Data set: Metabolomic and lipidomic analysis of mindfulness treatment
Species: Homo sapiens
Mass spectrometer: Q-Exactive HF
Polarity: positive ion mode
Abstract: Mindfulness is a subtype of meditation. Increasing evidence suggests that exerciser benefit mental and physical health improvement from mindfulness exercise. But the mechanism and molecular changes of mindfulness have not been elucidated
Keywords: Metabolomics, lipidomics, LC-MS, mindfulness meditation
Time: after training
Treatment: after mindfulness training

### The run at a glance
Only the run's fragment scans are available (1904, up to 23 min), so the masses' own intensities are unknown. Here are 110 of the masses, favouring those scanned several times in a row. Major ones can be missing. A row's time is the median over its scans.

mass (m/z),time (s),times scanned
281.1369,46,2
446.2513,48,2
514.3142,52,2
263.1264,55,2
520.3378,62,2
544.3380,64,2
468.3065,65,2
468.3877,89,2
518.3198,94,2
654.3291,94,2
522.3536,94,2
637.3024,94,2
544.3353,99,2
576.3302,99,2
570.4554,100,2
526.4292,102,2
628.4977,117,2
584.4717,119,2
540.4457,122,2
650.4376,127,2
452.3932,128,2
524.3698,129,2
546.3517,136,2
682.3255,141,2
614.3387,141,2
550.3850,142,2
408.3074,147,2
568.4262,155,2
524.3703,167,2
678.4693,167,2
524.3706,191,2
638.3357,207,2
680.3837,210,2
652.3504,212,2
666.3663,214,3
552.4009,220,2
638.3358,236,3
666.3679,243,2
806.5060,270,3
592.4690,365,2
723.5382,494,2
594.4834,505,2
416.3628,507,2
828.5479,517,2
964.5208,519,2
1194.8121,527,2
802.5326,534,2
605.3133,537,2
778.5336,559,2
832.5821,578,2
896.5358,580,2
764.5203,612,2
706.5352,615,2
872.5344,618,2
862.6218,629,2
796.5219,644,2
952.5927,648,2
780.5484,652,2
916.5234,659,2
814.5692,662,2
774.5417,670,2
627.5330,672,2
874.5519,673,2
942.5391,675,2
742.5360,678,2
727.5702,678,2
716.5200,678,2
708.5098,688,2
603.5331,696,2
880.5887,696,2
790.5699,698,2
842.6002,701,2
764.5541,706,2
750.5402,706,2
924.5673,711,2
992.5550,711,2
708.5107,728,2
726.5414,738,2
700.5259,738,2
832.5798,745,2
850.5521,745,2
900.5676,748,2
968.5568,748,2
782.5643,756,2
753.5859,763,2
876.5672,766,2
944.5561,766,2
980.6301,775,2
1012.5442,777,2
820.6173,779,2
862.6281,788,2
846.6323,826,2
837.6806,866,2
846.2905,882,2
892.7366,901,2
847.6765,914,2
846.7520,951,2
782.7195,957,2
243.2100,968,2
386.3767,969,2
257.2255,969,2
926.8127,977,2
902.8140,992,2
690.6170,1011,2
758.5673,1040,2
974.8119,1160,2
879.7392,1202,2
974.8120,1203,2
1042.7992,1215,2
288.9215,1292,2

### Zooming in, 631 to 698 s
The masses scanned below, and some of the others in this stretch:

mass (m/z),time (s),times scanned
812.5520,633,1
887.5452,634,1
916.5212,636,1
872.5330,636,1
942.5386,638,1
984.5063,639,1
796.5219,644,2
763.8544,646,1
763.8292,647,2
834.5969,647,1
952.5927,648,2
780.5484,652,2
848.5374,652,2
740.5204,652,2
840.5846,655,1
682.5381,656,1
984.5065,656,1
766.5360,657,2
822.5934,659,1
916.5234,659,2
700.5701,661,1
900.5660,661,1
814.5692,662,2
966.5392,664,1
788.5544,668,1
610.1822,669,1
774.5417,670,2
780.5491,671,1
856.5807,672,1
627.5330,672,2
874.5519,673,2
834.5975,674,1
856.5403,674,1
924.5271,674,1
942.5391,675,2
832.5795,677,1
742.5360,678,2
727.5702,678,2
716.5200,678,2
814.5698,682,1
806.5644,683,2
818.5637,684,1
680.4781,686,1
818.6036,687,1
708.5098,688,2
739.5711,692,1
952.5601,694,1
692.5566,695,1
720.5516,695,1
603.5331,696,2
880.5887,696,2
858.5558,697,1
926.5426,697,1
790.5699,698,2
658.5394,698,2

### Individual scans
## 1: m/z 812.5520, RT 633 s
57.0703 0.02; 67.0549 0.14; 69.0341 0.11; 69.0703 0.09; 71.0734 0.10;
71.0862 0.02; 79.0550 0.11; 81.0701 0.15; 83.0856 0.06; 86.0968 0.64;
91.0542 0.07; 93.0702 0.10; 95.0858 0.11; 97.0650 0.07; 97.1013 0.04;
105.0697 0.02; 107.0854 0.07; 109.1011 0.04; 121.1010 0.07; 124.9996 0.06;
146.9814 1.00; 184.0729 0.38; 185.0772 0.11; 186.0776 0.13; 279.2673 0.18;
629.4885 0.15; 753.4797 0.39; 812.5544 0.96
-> Likely the lipid PC O-38:7 (C46H80NO7P, [M+Na]+).
Peak formulas, by exact mass: 67.0549 C5H7+; 69.0341 C4H5O+; 69.0703 C5H9+; 79.0550 C6H7+; 81.0701 C6H9+; 83.0856 C6H11+; 86.0968 C5H12N+; 91.0542 C7H7+; 93.0702 C7H9+; 95.0858 C7H11+; 97.0650 C6H9O+; 107.0854 C8H11+; 121.1010 C9H13+; 146.9814 C2H5NaO4P+; 812.5544 precursor

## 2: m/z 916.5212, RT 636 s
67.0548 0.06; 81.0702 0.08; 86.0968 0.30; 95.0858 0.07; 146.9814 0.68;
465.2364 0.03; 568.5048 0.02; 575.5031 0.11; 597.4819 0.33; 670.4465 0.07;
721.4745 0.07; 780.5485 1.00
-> By mass alone: 95.0858 C7H11+, 86.0968 C5H12N+, 81.0702 C6H9+, 67.0548 C5H7+.

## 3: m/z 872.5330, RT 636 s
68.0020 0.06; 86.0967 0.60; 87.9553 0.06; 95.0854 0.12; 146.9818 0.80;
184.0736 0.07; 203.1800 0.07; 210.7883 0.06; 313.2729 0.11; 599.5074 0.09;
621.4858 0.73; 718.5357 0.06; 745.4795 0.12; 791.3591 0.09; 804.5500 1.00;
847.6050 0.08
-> By mass alone: 95.0854 C7H11+, 86.0967 C5H12N+.

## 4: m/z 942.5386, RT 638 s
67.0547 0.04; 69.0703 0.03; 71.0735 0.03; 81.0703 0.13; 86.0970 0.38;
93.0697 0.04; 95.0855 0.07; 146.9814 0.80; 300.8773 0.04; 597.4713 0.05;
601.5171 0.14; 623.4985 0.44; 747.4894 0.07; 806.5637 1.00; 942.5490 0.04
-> By mass alone: 95.0855 C7H11+, 86.0970 C5H12N+, 81.0703 C6H9+.

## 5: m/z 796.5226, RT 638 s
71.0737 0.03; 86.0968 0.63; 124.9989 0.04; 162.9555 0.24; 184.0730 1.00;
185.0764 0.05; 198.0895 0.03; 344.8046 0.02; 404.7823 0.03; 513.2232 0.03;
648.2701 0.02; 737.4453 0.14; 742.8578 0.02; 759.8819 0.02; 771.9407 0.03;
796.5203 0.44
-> Likely the lipid PC 34:2 (C42H80NO8P, [M+K]+). This ion alone may not settle the call.
Peak formulas, by exact mass: 86.0968 C5H12N+; 162.9555 C2H5KO4P+; 796.5203 precursor

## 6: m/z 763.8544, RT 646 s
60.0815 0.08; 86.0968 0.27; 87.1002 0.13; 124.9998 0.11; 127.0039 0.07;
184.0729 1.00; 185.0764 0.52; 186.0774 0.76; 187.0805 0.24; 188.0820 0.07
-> By mass alone: 86.0968 C5H12N+, 60.0815 C3H10N+.

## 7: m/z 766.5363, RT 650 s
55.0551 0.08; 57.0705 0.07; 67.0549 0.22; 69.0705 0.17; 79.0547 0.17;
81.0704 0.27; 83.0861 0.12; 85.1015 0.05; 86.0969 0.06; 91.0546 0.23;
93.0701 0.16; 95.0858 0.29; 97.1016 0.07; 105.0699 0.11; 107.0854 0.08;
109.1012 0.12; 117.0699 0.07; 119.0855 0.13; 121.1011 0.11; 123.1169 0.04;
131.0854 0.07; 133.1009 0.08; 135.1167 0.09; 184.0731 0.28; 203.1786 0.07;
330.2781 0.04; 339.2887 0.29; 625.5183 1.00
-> The ion is C43H77NO8P+.
Peak formulas, by exact mass: 55.0551 C4H7+; 57.0705 C4H9+; 67.0549 C5H7+; 69.0705 C5H9+; 79.0547 C6H7+; 81.0704 C6H9+; 83.0861 C6H11+; 85.1015 C6H13+; 86.0969 C5H12N+; 91.0546 C7H7+; 93.0701 C7H9+; 95.0858 C7H11+; 97.1016 C7H13+; 105.0699 C8H9+; 107.0854 C8H11+; 109.1012 C8H13+; 117.0699 C9H9+; 119.0855 C9H11+; 121.1011 C9H13+; 131.0854 C10H11+; 133.1009 C10H13+; 135.1167 C10H15+; 184.0731 C5H15NO4P+; 330.2781 C22H36NO+; 339.2887 C21H39O3+

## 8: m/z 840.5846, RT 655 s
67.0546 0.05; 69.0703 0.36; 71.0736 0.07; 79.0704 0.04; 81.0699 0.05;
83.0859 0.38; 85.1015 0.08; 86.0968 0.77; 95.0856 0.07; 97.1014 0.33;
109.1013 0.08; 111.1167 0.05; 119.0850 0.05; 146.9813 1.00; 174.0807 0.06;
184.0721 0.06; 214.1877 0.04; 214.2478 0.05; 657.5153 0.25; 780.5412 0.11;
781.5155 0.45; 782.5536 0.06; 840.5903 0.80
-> Likely the lipid PC O-40:7 (C48H84NO7P, [M+Na]+).
Peak formulas, by exact mass: 67.0546 C5H7+; 69.0703 C5H9+; 81.0699 C6H9+; 83.0859 C6H11+; 85.1015 C6H13+; 86.0968 C5H12N+; 95.0856 C7H11+; 97.1014 C7H13+; 109.1013 C8H13+; 111.1167 C8H15+; 119.0850 C9H11+; 146.9813 C2H5NaO4P+; 780.5412 C46H78NaO6P+•; 781.5155 C45H75NaO7P+; 840.5903 precursor

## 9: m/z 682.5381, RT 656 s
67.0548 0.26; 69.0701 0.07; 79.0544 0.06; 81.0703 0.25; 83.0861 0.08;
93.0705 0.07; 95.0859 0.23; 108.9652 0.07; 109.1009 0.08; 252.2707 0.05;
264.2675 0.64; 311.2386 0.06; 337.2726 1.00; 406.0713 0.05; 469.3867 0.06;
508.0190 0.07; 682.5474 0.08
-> Likely formula C43H68O5 ([M+NH4]+, ion C43H72NO5+). This scan alone may not settle the call.
Peak formulas, by exact mass: 67.0548 C5H7+; 69.0701 C5H9+; 79.0544 C6H7+; 81.0703 C6H9+; 83.0861 C6H11+; 93.0705 C7H9+; 95.0859 C7H11+; 109.1009 C8H13+; 311.2386 C22H31O+; 337.2726 C21H37O3+; 682.5474 precursor

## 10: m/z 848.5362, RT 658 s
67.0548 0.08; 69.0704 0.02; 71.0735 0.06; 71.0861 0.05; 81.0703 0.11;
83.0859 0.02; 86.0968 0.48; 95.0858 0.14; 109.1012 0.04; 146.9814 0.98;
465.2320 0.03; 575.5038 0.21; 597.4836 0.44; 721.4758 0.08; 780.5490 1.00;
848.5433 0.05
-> By mass alone: 95.0858 C7H11+, 86.0968 C5H12N+, 81.0703 C6H9+, 67.0548 C5H7+.

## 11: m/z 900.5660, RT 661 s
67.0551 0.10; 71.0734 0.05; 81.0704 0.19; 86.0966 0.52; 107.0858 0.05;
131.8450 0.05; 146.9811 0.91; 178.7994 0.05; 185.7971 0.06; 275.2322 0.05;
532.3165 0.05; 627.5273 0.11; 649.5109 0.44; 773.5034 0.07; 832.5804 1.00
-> By mass alone: 107.0858 C8H11+, 86.0966 C5H12N+, 81.0704 C6H9+.

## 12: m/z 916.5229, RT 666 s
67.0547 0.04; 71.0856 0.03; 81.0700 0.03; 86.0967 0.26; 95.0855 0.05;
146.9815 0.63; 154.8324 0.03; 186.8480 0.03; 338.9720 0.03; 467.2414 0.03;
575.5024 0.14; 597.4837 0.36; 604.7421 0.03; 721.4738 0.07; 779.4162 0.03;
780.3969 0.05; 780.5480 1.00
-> By mass alone: 95.0855 C7H11+, 86.0967 C5H12N+.

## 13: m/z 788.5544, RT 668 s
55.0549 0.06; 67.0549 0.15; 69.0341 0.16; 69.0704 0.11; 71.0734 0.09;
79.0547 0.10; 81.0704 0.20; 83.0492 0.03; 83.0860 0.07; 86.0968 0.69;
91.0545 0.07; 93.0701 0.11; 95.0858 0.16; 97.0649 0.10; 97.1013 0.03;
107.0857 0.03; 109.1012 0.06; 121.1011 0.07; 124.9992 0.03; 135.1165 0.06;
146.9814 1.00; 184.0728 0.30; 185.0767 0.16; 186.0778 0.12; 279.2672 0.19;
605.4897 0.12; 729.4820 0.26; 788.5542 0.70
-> Likely the lipid PC O-36:5 (C44H80NO7P, [M+Na]+).
Peak formulas, by exact mass: 55.0549 C4H7+; 67.0549 C5H7+; 69.0341 C4H5O+; 69.0704 C5H9+; 79.0547 C6H7+; 81.0704 C6H9+; 83.0860 C6H11+; 86.0968 C5H12N+; 91.0545 C7H7+; 93.0701 C7H9+; 95.0858 C7H11+; 97.0649 C6H9O+; 109.1012 C8H13+; 121.1011 C9H13+; 135.1165 C10H15+; 146.9814 C2H5NaO4P+; 279.2672 C17H36NaO+; 729.4820 C41H71NaO7P+; 788.5542 precursor

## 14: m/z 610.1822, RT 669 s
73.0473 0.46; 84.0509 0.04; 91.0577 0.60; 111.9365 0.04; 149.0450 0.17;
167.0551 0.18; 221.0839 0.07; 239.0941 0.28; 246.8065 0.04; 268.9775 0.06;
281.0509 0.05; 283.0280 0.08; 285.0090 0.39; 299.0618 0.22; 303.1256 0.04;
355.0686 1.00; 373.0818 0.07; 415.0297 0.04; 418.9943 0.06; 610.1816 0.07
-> Reads as siloxane background ion.

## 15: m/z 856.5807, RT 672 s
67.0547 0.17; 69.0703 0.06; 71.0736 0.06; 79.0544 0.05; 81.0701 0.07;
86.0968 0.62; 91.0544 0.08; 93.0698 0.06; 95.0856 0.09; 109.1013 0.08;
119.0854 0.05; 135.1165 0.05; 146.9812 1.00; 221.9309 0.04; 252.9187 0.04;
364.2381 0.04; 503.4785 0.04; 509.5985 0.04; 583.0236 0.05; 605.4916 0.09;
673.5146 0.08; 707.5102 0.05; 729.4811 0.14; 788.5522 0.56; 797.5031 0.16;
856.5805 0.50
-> A weak lead: PC 40:6, C48H84NO8P, [M+Na]+.
Peak formulas, by exact mass: 67.0547 C5H7+; 69.0703 C5H9+; 79.0544 C6H7+; 81.0701 C6H9+; 86.0968 C5H12N+; 91.0544 C7H7+; 93.0698 C7H9+; 95.0856 C7H11+; 109.1013 C8H13+; 119.0854 C9H11+; 135.1165 C10H15+; 146.9812 C2H5NaO4P+; 729.4811 C41H71NaO7P+; 856.5805 precursor

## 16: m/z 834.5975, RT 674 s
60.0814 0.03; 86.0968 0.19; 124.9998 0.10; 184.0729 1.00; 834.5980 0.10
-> Comes out with scan 15, and the two masses fit one molecule, C48H84NO8P, as [M+Na]+ there and [M+H]+ here. Level 3: PC 40:6 | C48H84NO8P | [M+H]+. Only the total of carbons and double bonds is known.
Peak formulas, by exact mass: 86.0968 C5H12N+; 124.9998 C2H6O4P+; 184.0729 C5H15NO4P+; 834.5980 precursor

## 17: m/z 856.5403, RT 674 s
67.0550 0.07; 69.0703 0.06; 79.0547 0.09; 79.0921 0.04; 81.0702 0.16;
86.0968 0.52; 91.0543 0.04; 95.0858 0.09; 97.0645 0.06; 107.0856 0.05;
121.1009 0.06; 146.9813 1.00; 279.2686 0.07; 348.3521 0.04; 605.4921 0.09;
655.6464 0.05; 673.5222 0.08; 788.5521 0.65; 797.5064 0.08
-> By mass alone: 121.1009 C9H13+, 95.0858 C7H11+, 86.0968 C5H12N+, 81.0702 C6H9+, 79.0547 C6H7+, 69.0703 C5H9+, 67.0550 C5H7+.

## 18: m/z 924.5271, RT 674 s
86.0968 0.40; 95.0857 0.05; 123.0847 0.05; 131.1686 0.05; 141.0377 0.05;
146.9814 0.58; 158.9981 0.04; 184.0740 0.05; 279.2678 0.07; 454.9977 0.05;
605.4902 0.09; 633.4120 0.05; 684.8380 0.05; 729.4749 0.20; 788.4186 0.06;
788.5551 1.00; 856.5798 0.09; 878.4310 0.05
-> By mass alone: 95.0857 C7H11+, 86.0968 C5H12N+.

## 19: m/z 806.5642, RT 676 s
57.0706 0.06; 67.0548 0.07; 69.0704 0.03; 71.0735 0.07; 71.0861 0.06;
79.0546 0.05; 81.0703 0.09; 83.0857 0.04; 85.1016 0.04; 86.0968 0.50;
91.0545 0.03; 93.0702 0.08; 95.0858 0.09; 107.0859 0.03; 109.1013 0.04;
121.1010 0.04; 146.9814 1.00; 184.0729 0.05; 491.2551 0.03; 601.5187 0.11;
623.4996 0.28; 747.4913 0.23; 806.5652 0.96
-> Tentative composition C44H82NNaO8P+.
Peak formulas, by exact mass: 57.0706 C4H9+; 67.0548 C5H7+; 71.0861 C5H11+; 79.0546 C6H7+; 81.0703 C6H9+; 83.0857 C6H11+; 86.0968 C5H12N+; 93.0702 C7H9+; 95.0858 C7H11+; 109.1013 C8H13+; 146.9814 C2H5NaO4P+; 747.4913 C41H73NaO8P+; 806.5652 precursor

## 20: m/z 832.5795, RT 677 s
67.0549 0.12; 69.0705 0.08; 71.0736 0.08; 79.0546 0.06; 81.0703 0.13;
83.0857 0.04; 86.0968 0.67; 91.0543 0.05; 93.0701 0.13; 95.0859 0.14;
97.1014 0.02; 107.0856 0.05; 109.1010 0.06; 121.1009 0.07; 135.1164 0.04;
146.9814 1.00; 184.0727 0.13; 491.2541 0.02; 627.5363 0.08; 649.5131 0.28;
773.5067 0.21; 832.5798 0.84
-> Likely formula C46H84NO8P ([M+Na]+, ion C46H84NNaO8P+).
Peak formulas, by exact mass: 67.0549 C5H7+; 69.0705 C5H9+; 79.0546 C6H7+; 81.0703 C6H9+; 83.0857 C6H11+; 86.0968 C5H12N+; 91.0543 C7H7+; 93.0701 C7H9+; 95.0859 C7H11+; 107.0856 C8H11+; 109.1010 C8H13+; 121.1009 C9H13+; 135.1164 C10H15+; 146.9814 C2H5NaO4P+; 627.5363 C41H71O4+; 773.5067 C43H75NaO8P+; 832.5798 precursor

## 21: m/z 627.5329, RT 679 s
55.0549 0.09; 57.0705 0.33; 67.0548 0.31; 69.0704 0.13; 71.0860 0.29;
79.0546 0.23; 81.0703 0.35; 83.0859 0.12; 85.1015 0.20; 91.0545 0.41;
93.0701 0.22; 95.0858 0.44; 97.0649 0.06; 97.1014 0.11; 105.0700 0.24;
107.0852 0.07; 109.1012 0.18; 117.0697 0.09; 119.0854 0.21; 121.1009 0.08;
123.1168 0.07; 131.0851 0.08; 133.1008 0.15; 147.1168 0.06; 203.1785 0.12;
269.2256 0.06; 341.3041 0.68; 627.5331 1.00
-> Tentative composition C41H71O4+.
Peak formulas, by exact mass: 55.0549 C4H7+; 57.0705 C4H9+; 67.0548 C5H7+; 69.0704 C5H9+; 71.0860 C5H11+; 79.0546 C6H7+; 81.0703 C6H9+; 83.0859 C6H11+; 85.1015 C6H13+; 91.0545 C7H7+; 93.0701 C7H9+; 95.0858 C7H11+; 97.0649 C6H9O+; 97.1014 C7H13+; 105.0700 C8H9+; 107.0852 C8H11+; 109.1012 C8H13+; 117.0697 C9H9+; 119.0854 C9H11+; 121.1009 C9H13+; 123.1168 C9H15+; 131.0851 C10H11+; 133.1008 C10H13+; 147.1168 C11H15+; 269.2256 C20H29+; 341.3041 C21H41O3+; 627.5331 precursor

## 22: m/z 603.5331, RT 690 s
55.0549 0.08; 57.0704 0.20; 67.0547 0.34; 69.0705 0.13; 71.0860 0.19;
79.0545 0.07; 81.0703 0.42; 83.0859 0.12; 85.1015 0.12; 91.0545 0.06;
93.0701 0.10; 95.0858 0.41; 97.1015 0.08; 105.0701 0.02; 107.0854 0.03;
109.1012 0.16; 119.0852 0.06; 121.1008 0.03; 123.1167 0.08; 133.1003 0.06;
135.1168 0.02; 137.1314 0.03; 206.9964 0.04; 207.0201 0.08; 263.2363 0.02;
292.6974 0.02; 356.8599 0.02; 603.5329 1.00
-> Likely formula C39H72O5 ([M+H-H2O]+, ion C39H71O4+).
Peak formulas, by exact mass: 55.0549 C4H7+; 57.0704 C4H9+; 67.0547 C5H7+; 69.0705 C5H9+; 71.0860 C5H11+; 79.0545 C6H7+; 81.0703 C6H9+; 83.0859 C6H11+; 85.1015 C6H13+; 91.0545 C7H7+; 93.0701 C7H9+; 95.0858 C7H11+; 97.1015 C7H13+; 105.0701 C8H9+; 107.0854 C8H11+; 109.1012 C8H13+; 119.0852 C9H11+; 121.1008 C9H13+; 123.1167 C9H15+; 133.1003 C10H13+; 135.1168 C10H15+; 263.2363 C18H31O+; 603.5329 precursor

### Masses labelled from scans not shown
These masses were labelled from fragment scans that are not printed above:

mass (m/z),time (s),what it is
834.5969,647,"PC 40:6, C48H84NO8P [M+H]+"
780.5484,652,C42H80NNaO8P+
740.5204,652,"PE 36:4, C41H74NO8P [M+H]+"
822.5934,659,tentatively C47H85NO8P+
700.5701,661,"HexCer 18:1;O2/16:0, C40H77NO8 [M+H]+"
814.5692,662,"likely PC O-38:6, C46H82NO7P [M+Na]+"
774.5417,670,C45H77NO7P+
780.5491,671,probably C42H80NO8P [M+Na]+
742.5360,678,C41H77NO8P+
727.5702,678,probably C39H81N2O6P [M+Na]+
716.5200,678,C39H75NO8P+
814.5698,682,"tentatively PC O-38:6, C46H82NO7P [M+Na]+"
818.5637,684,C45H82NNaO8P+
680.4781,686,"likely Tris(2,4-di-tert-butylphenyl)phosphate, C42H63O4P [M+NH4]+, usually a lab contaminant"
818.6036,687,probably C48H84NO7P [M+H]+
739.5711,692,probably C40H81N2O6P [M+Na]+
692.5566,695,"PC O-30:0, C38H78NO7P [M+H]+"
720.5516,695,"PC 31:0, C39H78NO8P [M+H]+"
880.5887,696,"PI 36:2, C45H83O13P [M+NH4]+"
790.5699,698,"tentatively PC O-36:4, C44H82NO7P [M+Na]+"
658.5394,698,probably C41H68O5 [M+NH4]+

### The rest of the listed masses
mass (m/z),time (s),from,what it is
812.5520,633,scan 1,"likely PC O-38:7, C46H80NO7P [M+Na]+"
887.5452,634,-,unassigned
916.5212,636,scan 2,unassigned
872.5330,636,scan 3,unassigned
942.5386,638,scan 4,unassigned
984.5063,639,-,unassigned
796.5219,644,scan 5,"likely PC 34:2, C42H80NO8P [M+K]+"
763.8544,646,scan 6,unassigned
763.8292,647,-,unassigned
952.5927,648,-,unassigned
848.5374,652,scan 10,unassigned
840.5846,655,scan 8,"likely PC O-40:7, C48H84NO7P [M+Na]+"
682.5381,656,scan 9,probably C43H68O5 [M+NH4]+
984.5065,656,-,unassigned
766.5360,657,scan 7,C43H77NO8P+
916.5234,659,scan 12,unassigned
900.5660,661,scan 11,unassigned
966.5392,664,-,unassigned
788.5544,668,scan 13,"likely PC O-36:5, C44H80NO7P [M+Na]+"
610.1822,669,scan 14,probably a siloxane background ion
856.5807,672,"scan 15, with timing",probably [M+Na]+ of the molecule that gives 834.5975 (PC 40:6)
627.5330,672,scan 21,tentatively C41H71O4+
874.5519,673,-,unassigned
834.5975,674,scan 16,"PC 40:6, C48H84NO8P [M+H]+"
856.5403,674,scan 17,unassigned
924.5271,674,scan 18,unassigned
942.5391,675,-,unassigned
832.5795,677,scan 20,probably C46H84NO8P [M+Na]+
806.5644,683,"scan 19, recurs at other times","tentatively C44H82NNaO8P+ (perhaps background, or a peak's tail)"
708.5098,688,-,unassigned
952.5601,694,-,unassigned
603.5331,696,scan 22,probably C39H72O5 [M+H-H2O]+
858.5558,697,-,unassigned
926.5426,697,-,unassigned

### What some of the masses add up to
- At 674 s, 2 masses probably come from one molecule, PC 40:6 (C48H84NO8P): 834.5975 [M+H]+ and 856.5807 [M+Na]+.